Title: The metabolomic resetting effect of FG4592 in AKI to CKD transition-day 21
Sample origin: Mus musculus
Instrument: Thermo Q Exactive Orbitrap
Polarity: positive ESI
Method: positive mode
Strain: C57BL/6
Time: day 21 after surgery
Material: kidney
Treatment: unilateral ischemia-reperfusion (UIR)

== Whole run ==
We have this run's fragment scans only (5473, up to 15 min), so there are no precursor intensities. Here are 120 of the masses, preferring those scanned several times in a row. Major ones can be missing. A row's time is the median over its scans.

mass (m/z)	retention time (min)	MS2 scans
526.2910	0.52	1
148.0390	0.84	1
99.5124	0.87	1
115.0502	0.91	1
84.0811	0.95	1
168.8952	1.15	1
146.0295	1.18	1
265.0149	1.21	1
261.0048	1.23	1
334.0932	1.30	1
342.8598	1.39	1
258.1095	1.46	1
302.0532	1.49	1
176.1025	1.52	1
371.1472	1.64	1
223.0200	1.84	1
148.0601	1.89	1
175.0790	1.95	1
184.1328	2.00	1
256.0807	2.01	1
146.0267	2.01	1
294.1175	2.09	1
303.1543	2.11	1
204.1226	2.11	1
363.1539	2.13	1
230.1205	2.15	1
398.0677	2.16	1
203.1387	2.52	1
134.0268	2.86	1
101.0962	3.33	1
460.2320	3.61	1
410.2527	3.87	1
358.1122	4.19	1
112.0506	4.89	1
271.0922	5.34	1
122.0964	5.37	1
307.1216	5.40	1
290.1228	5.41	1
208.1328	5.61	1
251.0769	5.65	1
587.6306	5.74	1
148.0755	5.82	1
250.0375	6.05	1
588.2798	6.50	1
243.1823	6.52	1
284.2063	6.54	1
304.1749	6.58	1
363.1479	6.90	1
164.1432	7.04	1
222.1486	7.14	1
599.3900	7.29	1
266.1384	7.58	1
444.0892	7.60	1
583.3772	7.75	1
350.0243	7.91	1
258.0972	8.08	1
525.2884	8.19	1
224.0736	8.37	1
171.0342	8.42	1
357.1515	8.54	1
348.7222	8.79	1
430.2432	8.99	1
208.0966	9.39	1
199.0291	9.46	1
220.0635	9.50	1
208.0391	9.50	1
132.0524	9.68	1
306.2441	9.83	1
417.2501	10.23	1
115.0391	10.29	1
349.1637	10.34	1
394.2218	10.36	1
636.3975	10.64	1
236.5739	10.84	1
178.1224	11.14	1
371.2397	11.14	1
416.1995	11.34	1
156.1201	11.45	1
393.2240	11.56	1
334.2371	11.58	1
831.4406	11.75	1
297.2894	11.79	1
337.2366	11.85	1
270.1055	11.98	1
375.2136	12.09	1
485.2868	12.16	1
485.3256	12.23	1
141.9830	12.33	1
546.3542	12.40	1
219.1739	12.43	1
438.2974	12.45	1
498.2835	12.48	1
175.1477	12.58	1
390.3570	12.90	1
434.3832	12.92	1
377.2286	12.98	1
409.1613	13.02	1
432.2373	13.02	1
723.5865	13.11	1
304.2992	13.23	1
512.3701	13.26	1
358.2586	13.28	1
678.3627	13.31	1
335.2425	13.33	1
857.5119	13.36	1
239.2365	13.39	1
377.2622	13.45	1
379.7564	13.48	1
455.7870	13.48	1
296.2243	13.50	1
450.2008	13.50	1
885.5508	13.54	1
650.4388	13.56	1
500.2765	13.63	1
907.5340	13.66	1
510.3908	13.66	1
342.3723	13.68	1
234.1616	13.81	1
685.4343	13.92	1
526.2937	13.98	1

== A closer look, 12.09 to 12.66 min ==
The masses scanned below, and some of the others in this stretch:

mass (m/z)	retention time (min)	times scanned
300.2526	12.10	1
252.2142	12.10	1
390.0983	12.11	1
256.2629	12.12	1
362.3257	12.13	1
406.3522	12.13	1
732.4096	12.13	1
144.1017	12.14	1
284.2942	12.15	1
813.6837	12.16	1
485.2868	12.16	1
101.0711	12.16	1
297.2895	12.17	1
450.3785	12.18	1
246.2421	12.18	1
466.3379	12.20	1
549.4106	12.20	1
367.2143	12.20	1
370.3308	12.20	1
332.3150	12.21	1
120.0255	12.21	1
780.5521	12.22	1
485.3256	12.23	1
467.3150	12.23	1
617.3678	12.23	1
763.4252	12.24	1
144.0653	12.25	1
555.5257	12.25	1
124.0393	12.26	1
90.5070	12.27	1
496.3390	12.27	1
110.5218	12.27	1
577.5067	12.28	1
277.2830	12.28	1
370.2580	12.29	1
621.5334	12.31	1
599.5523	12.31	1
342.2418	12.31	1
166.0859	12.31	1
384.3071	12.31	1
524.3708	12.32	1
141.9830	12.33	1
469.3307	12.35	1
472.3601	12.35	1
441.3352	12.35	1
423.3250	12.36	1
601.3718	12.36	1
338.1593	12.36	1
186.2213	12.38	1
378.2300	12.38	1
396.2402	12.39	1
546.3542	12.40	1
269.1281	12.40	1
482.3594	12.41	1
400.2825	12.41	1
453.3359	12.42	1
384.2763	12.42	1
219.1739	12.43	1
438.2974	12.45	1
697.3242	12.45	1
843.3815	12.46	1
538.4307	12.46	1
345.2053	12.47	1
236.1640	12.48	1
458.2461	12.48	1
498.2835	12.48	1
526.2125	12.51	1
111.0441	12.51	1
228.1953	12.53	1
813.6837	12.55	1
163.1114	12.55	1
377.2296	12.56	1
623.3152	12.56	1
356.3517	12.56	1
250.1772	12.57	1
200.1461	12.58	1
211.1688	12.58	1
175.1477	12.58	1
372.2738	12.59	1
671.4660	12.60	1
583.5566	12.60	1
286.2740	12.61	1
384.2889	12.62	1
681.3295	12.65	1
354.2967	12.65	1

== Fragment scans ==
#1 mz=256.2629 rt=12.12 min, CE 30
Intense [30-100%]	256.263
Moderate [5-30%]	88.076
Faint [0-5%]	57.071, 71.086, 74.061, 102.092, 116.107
Level 2: Palmitamide | C16H33NO | [M+H]+ | CCCCCCCCCCCCCCCC(N)=O Lipid shorthand: FA 16:0 amide. The spectrum does not place double bonds or branches. Compound class: Fatty Acyls.
Peak formulas, by exact mass: m/z 256.263 precursor | m/z 116.107 C6H14NO+ (loss of C10H20) | m/z 102.092 C5H12NO+ (loss of C11H22) | m/z 88.076 C4H10NO+ (loss of C12H24) | m/z 74.061 C3H8NO+ (loss of C13H26) | m/z 71.086 C5H11+ (loss of C11H23NO) | m/z 57.071 C4H9+ (loss of C12H25NO)

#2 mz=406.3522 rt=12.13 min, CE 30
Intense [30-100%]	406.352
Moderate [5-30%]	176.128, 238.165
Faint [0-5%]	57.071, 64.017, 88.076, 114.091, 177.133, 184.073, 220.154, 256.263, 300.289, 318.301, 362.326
Ion formula C22H48NO5+; adduct and structure open. (p = 0.99). Class: Organonitrogen compounds.
Peak formulas, by exact mass: m/z 406.352 precursor | m/z 318.301 C18H40NO3+ (loss of C4H8O2) | m/z 300.289 C18H38NO2+ (loss of C4H10O3) | m/z 256.263 C16H34NO+ (loss of C6H14O4) | m/z 238.165 C10H24NO5+ (loss of C12H24) | m/z 220.154 C10H22NO4+ (loss of C12H26O) | m/z 176.128 C8H18NO3+ | m/z 114.091 C6H12NO+ | m/z 88.076 C4H10NO+ | m/z 57.071 C4H9+

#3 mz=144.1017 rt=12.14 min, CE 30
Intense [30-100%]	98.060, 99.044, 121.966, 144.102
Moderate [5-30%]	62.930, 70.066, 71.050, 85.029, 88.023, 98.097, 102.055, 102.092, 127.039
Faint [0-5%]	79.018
Ion formula C7H14NO2+; adduct and structure open. (p = 0.96).
Peak formulas, by exact mass: m/z 144.102 precursor | m/z 102.092 C5H12NO+ (loss of C2H2O) | m/z 102.055 C4H8NO2+ (loss of C3H6) | m/z 99.044 C5H7O2+ (loss of C2H7N) | m/z 98.097 C6H12N+ (loss of CH2O2) | m/z 98.060 C5H8NO+ (loss of C2H6O) | m/z 85.029 C4H5O2+ (loss of C3H9N) | m/z 79.018 C5H3O+ | m/z 71.050 C4H7O+ (loss of C3H7NO) | m/z 70.066 C4H8N+ (loss of C3H6O2)

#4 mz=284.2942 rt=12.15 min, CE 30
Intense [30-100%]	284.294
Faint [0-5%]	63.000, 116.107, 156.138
Ion formula C18H38NO+; adduct and structure open. (p = 0.98).
Peak formulas, by exact mass: m/z 284.294 precursor | m/z 156.138 C9H18NO+ (loss of C9H20) | m/z 116.107 C6H14NO+ (loss of C12H24)

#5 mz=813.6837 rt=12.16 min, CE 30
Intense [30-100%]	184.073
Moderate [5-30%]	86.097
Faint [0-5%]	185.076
Ion C47H94N2O6P+, likely [M+H]+ of C47H93N2O6P; structure open. (p = 0.97). Class: Sphingolipids.
Peak formulas, by exact mass: m/z 184.073 C5H15NO4P+ | m/z 86.097 C5H12N+

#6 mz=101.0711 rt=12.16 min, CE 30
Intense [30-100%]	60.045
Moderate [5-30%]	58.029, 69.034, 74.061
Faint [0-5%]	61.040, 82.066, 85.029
Ion formula C4H9N2O+; adduct and structure open. (p = 0.99).
Peak formulas, by exact mass: m/z 74.061 C3H8NO+ (loss of HCN) | m/z 60.045 C2H6NO+ (loss of C2H3N) | m/z 58.029 C2H4NO+ (loss of C2H5N)

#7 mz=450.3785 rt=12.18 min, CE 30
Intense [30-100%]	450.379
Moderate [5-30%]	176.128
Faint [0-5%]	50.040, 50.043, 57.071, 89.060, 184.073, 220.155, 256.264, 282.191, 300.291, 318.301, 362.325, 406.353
Ion C24H52NO6+, likely [M]+ of C24H52NO6; structure open. (p = 0.89). Class: Organonitrogen compounds.
Peak formulas, by exact mass: m/z 450.379 precursor | m/z 406.353 C22H48NO5+ (loss of C2H4O) | m/z 318.301 C18H40NO3+ (loss of C6H12O3) | m/z 300.291 C18H38NO2+ (loss of C6H14O4) | m/z 256.264 C16H34NO+ (loss of C8H18O5) | m/z 220.155 C10H22NO4+ | m/z 176.128 C8H18NO3+ | m/z 57.071 C4H9+
Ranked candidates: 8% CCCCCCCCCCCC[N+](CCO)(CCOCCO)CCOCCOCCO as [M]+ (in silico) | 5% CCCCCCCCCCCC[N+](CCOCCO)(CCOCCO)CCOCCO as [M]+ (in silico) | 4% CCCCCCCCCCCCN(CCOCCOCCO)CCOCCOCCO as [M+H]+ | 83% other

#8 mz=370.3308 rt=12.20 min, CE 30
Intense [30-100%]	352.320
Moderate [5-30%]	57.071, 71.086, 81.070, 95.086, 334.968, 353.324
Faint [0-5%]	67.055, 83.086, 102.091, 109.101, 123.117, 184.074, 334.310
Ion formula C22H44NO3+; adduct and structure open.

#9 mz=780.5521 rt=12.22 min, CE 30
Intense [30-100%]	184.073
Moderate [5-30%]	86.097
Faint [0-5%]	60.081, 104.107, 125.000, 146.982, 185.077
Level 3: PC 36:5 | C44H78NO8P | [M+H]+.
Peak formulas, by exact mass: m/z 184.073 C5H15NO4P+ | m/z 86.097 C5H12N+

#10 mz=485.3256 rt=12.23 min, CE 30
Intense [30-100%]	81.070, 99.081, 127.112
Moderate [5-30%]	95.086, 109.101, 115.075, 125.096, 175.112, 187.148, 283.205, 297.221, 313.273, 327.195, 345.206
Ion formula C30H45O5+; adduct and structure open. (p = 1.00).
Peak formulas, by exact mass: m/z 345.206 C21H29O4+ (loss of C9H16O) | m/z 313.273 C19H37O3+ (loss of C11H8O2) | m/z 297.221 C21H29O+ (loss of C9H16O4) | m/z 283.205 C20H27O+ | m/z 187.148 C14H19+ | m/z 175.112 C12H15O+ | m/z 127.112 C8H15O+ | m/z 125.096 C8H13O+ | m/z 115.075 C6H11O2+ | m/z 109.101 C8H13+ | m/z 99.081 C6H11O+ | m/z 95.086 C7H11+ | m/z 81.070 C6H9+

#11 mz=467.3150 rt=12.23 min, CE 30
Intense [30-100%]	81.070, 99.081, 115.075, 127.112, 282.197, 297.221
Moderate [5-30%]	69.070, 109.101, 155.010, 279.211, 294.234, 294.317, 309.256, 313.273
Tentative composition C30H43O4+. (p = 0.59).
Peak formulas, by exact mass: m/z 313.273 C19H37O3+ (loss of C11H6O) | m/z 297.221 C21H29O+ (loss of C9H14O3) | m/z 294.234 C22H30+• | m/z 282.197 C20H26O+• | m/z 279.211 C21H27+ (loss of C9H16O4) | m/z 127.112 C8H15O+ | m/z 115.075 C6H11O2+ | m/z 109.101 C8H13+ | m/z 99.081 C6H11O+ | m/z 81.070 C6H9+ | m/z 69.070 C5H9+

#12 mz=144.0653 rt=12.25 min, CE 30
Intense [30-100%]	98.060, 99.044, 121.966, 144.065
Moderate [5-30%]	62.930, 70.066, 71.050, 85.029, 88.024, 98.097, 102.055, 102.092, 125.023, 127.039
Ion formula C6H10NO3+; adduct and structure open. (p = 1.00).
Peak formulas, by exact mass: m/z 144.065 precursor | m/z 127.039 C6H7O3+ (loss of NH3) | m/z 102.055 C4H8NO2+ (loss of C2H2O) | m/z 99.044 C5H7O2+ (loss of CH3NO) | m/z 98.060 C5H8NO+ (loss of CH2O2) | m/z 85.029 C4H5O2+ (loss of C2H5NO) | m/z 71.050 C4H7O+ (loss of C2H3NO2) | m/z 70.066 C4H8N+ (loss of C2H2O3)

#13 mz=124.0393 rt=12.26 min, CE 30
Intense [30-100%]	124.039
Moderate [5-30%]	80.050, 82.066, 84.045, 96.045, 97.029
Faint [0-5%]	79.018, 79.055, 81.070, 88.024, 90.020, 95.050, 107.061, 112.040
Ion formula C6H6NO2+; adduct and structure open. (p = 1.00).
Peak formulas, by exact mass: m/z 124.039 precursor | m/z 97.029 C5H5O2+ (loss of HCN) | m/z 96.045 C5H6NO+ (loss of CO) | m/z 80.050 C5H6N+ (loss of CO2) | m/z 79.018 C5H3O+ (loss of CH3NO)

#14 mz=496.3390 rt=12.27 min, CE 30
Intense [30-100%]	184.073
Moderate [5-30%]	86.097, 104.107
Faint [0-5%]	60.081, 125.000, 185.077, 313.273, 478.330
LPC 16:0, C24H50NO7P, [M+H]+; lysophosphatidylcholine by its class-specific fragments.
Peak formulas, by exact mass: m/z 184.073 C5H15NO4P+ | m/z 104.107 C5H14NO+ | m/z 86.097 C5H12N+

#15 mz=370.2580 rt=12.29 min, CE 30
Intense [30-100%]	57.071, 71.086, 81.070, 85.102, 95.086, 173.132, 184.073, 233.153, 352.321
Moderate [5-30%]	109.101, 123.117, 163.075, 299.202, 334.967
Small ions: 173.132 C13H17+, 123.117 C9H15+, 109.101 C8H13+, 95.086 C7H11+, 85.102 C6H13+, 81.070 C6H9+, 71.086 C5H11+.

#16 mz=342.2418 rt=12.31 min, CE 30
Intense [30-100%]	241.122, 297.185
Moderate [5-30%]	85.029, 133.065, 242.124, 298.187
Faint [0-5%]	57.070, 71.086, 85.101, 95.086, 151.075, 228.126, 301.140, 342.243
Formula only (level 4): ion C22H32NO2+; adduct uncertain.
Peak formulas, by exact mass: m/z 342.243 precursor | m/z 297.185 C20H25O2+ (loss of C2H7N) | m/z 241.122 C16H17O2+ (loss of C6H15N) | m/z 133.065 C9H9O+ | m/z 85.029 C4H5O2+ | m/z 57.070 C4H9+

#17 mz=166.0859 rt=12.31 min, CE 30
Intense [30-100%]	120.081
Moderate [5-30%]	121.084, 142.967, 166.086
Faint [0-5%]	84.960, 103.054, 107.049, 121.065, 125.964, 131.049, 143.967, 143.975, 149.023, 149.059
Ion formula C9H12NO2+; adduct and structure open. (p = 1.00). Class: Carboxylic acids and derivatives.
Peak formulas, by exact mass: m/z 166.086 precursor | m/z 120.081 C8H10N+ (loss of CH2O2)

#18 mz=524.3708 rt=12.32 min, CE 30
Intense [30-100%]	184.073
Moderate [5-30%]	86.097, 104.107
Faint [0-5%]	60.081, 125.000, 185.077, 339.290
[M+H]+ of LPC 18:0, C26H54NO7P (rule-based lipid annotation). Branching and the place of the chain on the backbone are not determined.
Peak formulas, by exact mass: m/z 184.073 C5H15NO4P+ | m/z 104.107 C5H14NO+ | m/z 86.097 C5H12N+

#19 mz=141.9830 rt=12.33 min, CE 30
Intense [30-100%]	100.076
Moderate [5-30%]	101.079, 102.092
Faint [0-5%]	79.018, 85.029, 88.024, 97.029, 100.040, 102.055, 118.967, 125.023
Unknown.

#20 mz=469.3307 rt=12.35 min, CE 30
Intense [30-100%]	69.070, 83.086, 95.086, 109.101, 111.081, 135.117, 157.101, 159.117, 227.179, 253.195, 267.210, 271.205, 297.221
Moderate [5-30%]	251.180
Ion formula C30H45O4+; adduct and structure open. (p = 0.99).
Peak formulas, by exact mass: m/z 297.221 C21H29O+ (loss of C9H16O3) | m/z 271.205 C19H27O+ (loss of C11H18O3) | m/z 267.210 C20H27+ | m/z 253.195 C19H25+ | m/z 251.180 C19H23+ | m/z 227.179 C17H23+ | m/z 159.117 C12H15+ | m/z 157.101 C12H13+ | m/z 135.117 C10H15+ | m/z 111.081 C7H11O+ | m/z 109.101 C8H13+ | m/z 95.086 C7H11+ | m/z 83.086 C6H11+ | m/z 69.070 C5H9+

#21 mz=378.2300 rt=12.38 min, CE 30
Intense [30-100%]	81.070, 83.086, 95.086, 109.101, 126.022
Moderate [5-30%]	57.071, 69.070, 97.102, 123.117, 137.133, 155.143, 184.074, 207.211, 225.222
Ion C18H36NO5S+, likely [M+H]+ of C18H35NO5S; structure open. (p = 0.90). Class: Fatty Acyls.
Peak formulas, by exact mass: m/z 225.222 C15H29O+ (loss of C3H7NO4S) | m/z 207.211 C15H27+ (loss of C3H9NO5S) | m/z 155.143 C10H19O+ | m/z 137.133 C10H17+ | m/z 126.022 C2H8NO3S+ | m/z 123.117 C9H15+ | m/z 109.101 C8H13+ | m/z 97.102 C7H13+ | m/z 95.086 C7H11+ | m/z 83.086 C6H11+ | m/z 81.070 C6H9+ | m/z 69.070 C5H9+ | m/z 57.071 C4H9+

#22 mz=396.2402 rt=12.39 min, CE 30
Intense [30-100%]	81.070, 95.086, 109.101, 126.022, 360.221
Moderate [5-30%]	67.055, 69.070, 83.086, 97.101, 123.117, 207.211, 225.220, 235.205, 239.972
Ion C18H38NO6S+, likely [M+H]+ of C18H37NO6S; structure open. (p = 0.80). Class: Fatty Acyls.
Peak formulas, by exact mass: m/z 360.221 C18H34NO4S+ (loss of 2 H2O) | m/z 235.205 C16H27O+ | m/z 207.211 C15H27+ | m/z 126.022 C2H8NO3S+ | m/z 123.117 C9H15+ | m/z 109.101 C8H13+ | m/z 97.101 C7H13+ | m/z 95.086 C7H11+ | m/z 83.086 C6H11+ | m/z 81.070 C6H9+ | m/z 69.070 C5H9+ | m/z 67.055 C5H7+
Ranked candidates for C18H37NO6S [M+H]+: 13% O=C(CCCCCCCCC(O)CCCCCCO)NCCS(=O)(=O)O (in silico) | 3% CCCCCCCCCC(O)(CO)CCC(C)C(=O)NCCS(=O)(=O)O (in silico) | 84% other

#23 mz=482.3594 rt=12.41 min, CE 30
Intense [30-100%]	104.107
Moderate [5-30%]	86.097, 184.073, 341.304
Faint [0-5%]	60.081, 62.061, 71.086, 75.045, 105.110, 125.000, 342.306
C24H52NO6P, seen as [M+H]+: LPC O-16:0. Belongs to ether lysophosphatidylcholine.
Peak formulas, by exact mass: m/z 184.073 C5H15NO4P+ | m/z 125.000 C2H6O4P+ | m/z 104.107 C5H14NO+ | m/z 86.097 C5H12N+ | m/z 75.045 C3H7O2+ | m/z 71.086 C5H11+ | m/z 60.081 C3H10N+

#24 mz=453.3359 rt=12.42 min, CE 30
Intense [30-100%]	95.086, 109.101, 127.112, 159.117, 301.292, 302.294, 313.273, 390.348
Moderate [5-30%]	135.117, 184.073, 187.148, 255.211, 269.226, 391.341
Ion formula C30H45O3+; adduct and structure open. (p = 1.00).
Peak formulas, by exact mass: m/z 255.211 C19H27+ (loss of C11H18O3) | m/z 187.148 C14H19+ | m/z 159.117 C12H15+ | m/z 135.117 C10H15+ | m/z 127.112 C8H15O+ | m/z 109.101 C8H13+ | m/z 95.086 C7H11+

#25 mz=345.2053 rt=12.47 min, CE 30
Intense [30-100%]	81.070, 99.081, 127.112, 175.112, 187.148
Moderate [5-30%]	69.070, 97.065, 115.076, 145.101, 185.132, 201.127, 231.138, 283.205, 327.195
Ion formula C21H29O4+; adduct and structure open. (p = 0.99).
Peak formulas, by exact mass: m/z 327.195 C21H27O3+ (loss of H2O) | m/z 231.138 C15H19O2+ (loss of C6H10O2) | m/z 201.127 C14H17O+ (loss of C7H12O3) | m/z 187.148 C14H19+ (loss of C7H10O4) | m/z 185.132 C14H17+ (loss of C7H12O4) | m/z 175.112 C12H15O+ (loss of C9H14O3) | m/z 145.101 C11H13+ | m/z 127.112 C8H15O+ | m/z 115.076 C6H11O2+ | m/z 99.081 C6H11O+ | m/z 97.065 C6H9O+ | m/z 81.070 C6H9+ | m/z 69.070 C5H9+

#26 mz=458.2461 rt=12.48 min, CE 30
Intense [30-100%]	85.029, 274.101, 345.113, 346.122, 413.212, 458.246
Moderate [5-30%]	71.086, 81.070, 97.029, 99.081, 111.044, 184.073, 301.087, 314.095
Small ions: 111.044 C6H7O2+, 99.081 C6H11O+, 97.029 C5H5O2+, 85.029 C4H5O2+, 81.070 C6H9+, 71.086 C5H11+.

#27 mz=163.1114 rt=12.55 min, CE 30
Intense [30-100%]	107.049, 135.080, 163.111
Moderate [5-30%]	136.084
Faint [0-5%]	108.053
Ion formula C11H15O+; adduct and structure open. (p = 1.00).
Peak formulas, by exact mass: m/z 163.111 precursor | m/z 135.080 C9H11O+ (loss of C2H4) | m/z 107.049 C7H7O+ (loss of C4H8)
Ranked candidates for C11H16O2 [M+H-H2O]+: 18% 1-(4-ethoxyphenyl)propan-1-ol, CCOc1ccc(C(O)CC)cc1 | 82% other

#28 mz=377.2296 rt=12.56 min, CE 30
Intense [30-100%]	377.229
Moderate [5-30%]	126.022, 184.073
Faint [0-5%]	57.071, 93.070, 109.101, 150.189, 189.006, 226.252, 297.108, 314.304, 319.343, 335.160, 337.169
Small ions: 109.101 C8H13+, 93.070 C7H9+, 57.071 C4H9+.

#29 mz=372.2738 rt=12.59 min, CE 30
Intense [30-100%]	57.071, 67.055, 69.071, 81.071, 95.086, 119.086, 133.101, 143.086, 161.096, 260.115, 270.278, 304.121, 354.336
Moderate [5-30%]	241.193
Ion formula C20H38NO5+; adduct and structure open. (p = 0.98).
Peak formulas, by exact mass: m/z 161.096 C11H13O+ | m/z 143.086 C11H11+ | m/z 133.101 C10H13+ | m/z 119.086 C9H11+ | m/z 95.086 C7H11+ | m/z 81.071 C6H9+ | m/z 69.071 C5H9+ | m/z 67.055 C5H7+ | m/z 57.071 C4H9+

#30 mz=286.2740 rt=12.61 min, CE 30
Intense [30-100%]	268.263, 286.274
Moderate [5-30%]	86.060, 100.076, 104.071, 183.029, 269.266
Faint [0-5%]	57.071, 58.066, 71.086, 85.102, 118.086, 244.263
Ion C17H36NO2+, likely [M+H]+ of C17H35NO2; structure open. (p = 0.89).
Peak formulas, by exact mass: m/z 286.274 precursor | m/z 268.263 C17H34NO+ (loss of H2O) | m/z 104.071 C4H10NO2+ (loss of C13H26) | m/z 100.076 C5H10NO+ (loss of C12H26O) | m/z 86.060 C4H8NO+ | m/z 71.086 C5H11+ | m/z 57.071 C4H9+

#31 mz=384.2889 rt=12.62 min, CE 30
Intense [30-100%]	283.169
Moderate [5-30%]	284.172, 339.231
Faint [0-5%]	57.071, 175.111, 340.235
Ion formula C25H38NO2+; adduct and structure open. (p = 0.97). Class: Benzene and substituted derivatives.
Peak formulas, by exact mass: m/z 339.231 C23H31O2+ (loss of C2H7N) | m/z 283.169 C19H23O2+ (loss of C6H15N)

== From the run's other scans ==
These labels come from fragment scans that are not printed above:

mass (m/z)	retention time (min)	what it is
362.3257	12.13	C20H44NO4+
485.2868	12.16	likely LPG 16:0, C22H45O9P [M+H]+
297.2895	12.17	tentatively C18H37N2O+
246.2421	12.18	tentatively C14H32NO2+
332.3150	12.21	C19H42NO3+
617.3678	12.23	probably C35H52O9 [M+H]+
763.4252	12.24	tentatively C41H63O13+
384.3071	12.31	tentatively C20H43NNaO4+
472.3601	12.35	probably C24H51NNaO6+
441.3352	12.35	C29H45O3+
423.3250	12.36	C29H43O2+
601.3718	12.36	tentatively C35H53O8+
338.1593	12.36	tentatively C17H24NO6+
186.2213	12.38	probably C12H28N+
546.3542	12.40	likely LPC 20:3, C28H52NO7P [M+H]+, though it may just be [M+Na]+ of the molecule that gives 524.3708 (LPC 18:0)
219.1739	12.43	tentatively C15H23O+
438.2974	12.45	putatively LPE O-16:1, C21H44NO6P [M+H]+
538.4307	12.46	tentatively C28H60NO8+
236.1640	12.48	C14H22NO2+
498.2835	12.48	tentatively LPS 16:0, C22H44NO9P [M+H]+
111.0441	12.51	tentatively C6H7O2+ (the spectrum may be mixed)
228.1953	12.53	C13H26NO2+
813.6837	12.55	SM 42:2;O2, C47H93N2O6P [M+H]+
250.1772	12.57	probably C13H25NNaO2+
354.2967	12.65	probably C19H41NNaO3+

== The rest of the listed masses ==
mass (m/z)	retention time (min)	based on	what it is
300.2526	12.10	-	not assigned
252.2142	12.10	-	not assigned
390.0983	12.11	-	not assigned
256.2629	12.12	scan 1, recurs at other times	putatively Palmitamide or an isomer, C16H33NO [M+H]+, usually a lab contaminant (perhaps background, or a peak's tail)
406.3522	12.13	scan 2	C22H48NO5+
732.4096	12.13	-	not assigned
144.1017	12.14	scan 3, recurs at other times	C7H14NO2+ (perhaps background, or a peak's tail)
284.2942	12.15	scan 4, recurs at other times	C18H38NO+ (perhaps background, or a peak's tail)
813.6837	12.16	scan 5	probably C47H93N2O6P [M+H]+
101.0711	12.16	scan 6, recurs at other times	C4H9N2O+ (perhaps background, or a peak's tail)
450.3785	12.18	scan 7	probably C24H52NO6 [M]+
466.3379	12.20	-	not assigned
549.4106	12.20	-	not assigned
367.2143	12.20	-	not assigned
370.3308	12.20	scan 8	probably C22H44NO3+
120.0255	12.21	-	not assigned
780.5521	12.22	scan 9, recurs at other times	PC 36:5, C44H78NO8P [M+H]+ (perhaps background, or a peak's tail)
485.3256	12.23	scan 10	C30H45O5+
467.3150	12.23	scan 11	tentatively C30H43O4+
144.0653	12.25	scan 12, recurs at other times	C6H10NO3+ (perhaps background, or a peak's tail)
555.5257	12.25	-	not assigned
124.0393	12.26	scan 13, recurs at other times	C6H6NO2+ (perhaps background, or a peak's tail)
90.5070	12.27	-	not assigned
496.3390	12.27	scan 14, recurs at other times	LPC 16:0, C24H50NO7P [M+H]+ (perhaps background, or a peak's tail)
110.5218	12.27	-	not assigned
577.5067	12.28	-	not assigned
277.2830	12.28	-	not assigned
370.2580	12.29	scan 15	not assigned
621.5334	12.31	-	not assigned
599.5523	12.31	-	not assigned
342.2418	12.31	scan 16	C22H32NO2+
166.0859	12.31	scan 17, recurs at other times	C9H12NO2+ (perhaps background, or a peak's tail)
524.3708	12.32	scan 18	LPC 18:0, C26H54NO7P [M+H]+
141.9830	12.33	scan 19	not assigned
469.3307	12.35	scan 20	C30H45O4+
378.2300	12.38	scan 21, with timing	probably [M+H-H2O]+ of the molecule that gives 396.2402 (C18H37NO6S)
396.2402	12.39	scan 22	probably C18H37NO6S [M+H]+
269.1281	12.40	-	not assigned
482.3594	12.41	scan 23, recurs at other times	putatively LPC O-16:0, C24H52NO6P [M+H]+ (perhaps background, or a peak's tail)
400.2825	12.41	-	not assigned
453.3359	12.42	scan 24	C30H45O3+
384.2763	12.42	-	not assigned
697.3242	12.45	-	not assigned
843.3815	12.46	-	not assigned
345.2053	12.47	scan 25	C21H29O4+
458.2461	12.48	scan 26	not assigned
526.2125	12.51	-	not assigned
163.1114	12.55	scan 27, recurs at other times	C11H15O+ (perhaps background, or a peak's tail)
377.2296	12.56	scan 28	not assigned
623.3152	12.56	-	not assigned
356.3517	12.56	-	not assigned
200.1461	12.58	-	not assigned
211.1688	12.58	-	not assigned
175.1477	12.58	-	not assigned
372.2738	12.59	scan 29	C20H38NO5+
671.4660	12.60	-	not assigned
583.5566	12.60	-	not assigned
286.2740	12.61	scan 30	probably C17H35NO2 [M+H]+
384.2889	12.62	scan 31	C25H38NO2+
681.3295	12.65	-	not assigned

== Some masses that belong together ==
- At 12.39 min, 2 masses probably come from one molecule, C18H37NO6S: 396.2402 [M+H]+ and 378.2300 [M+H-H2O]+.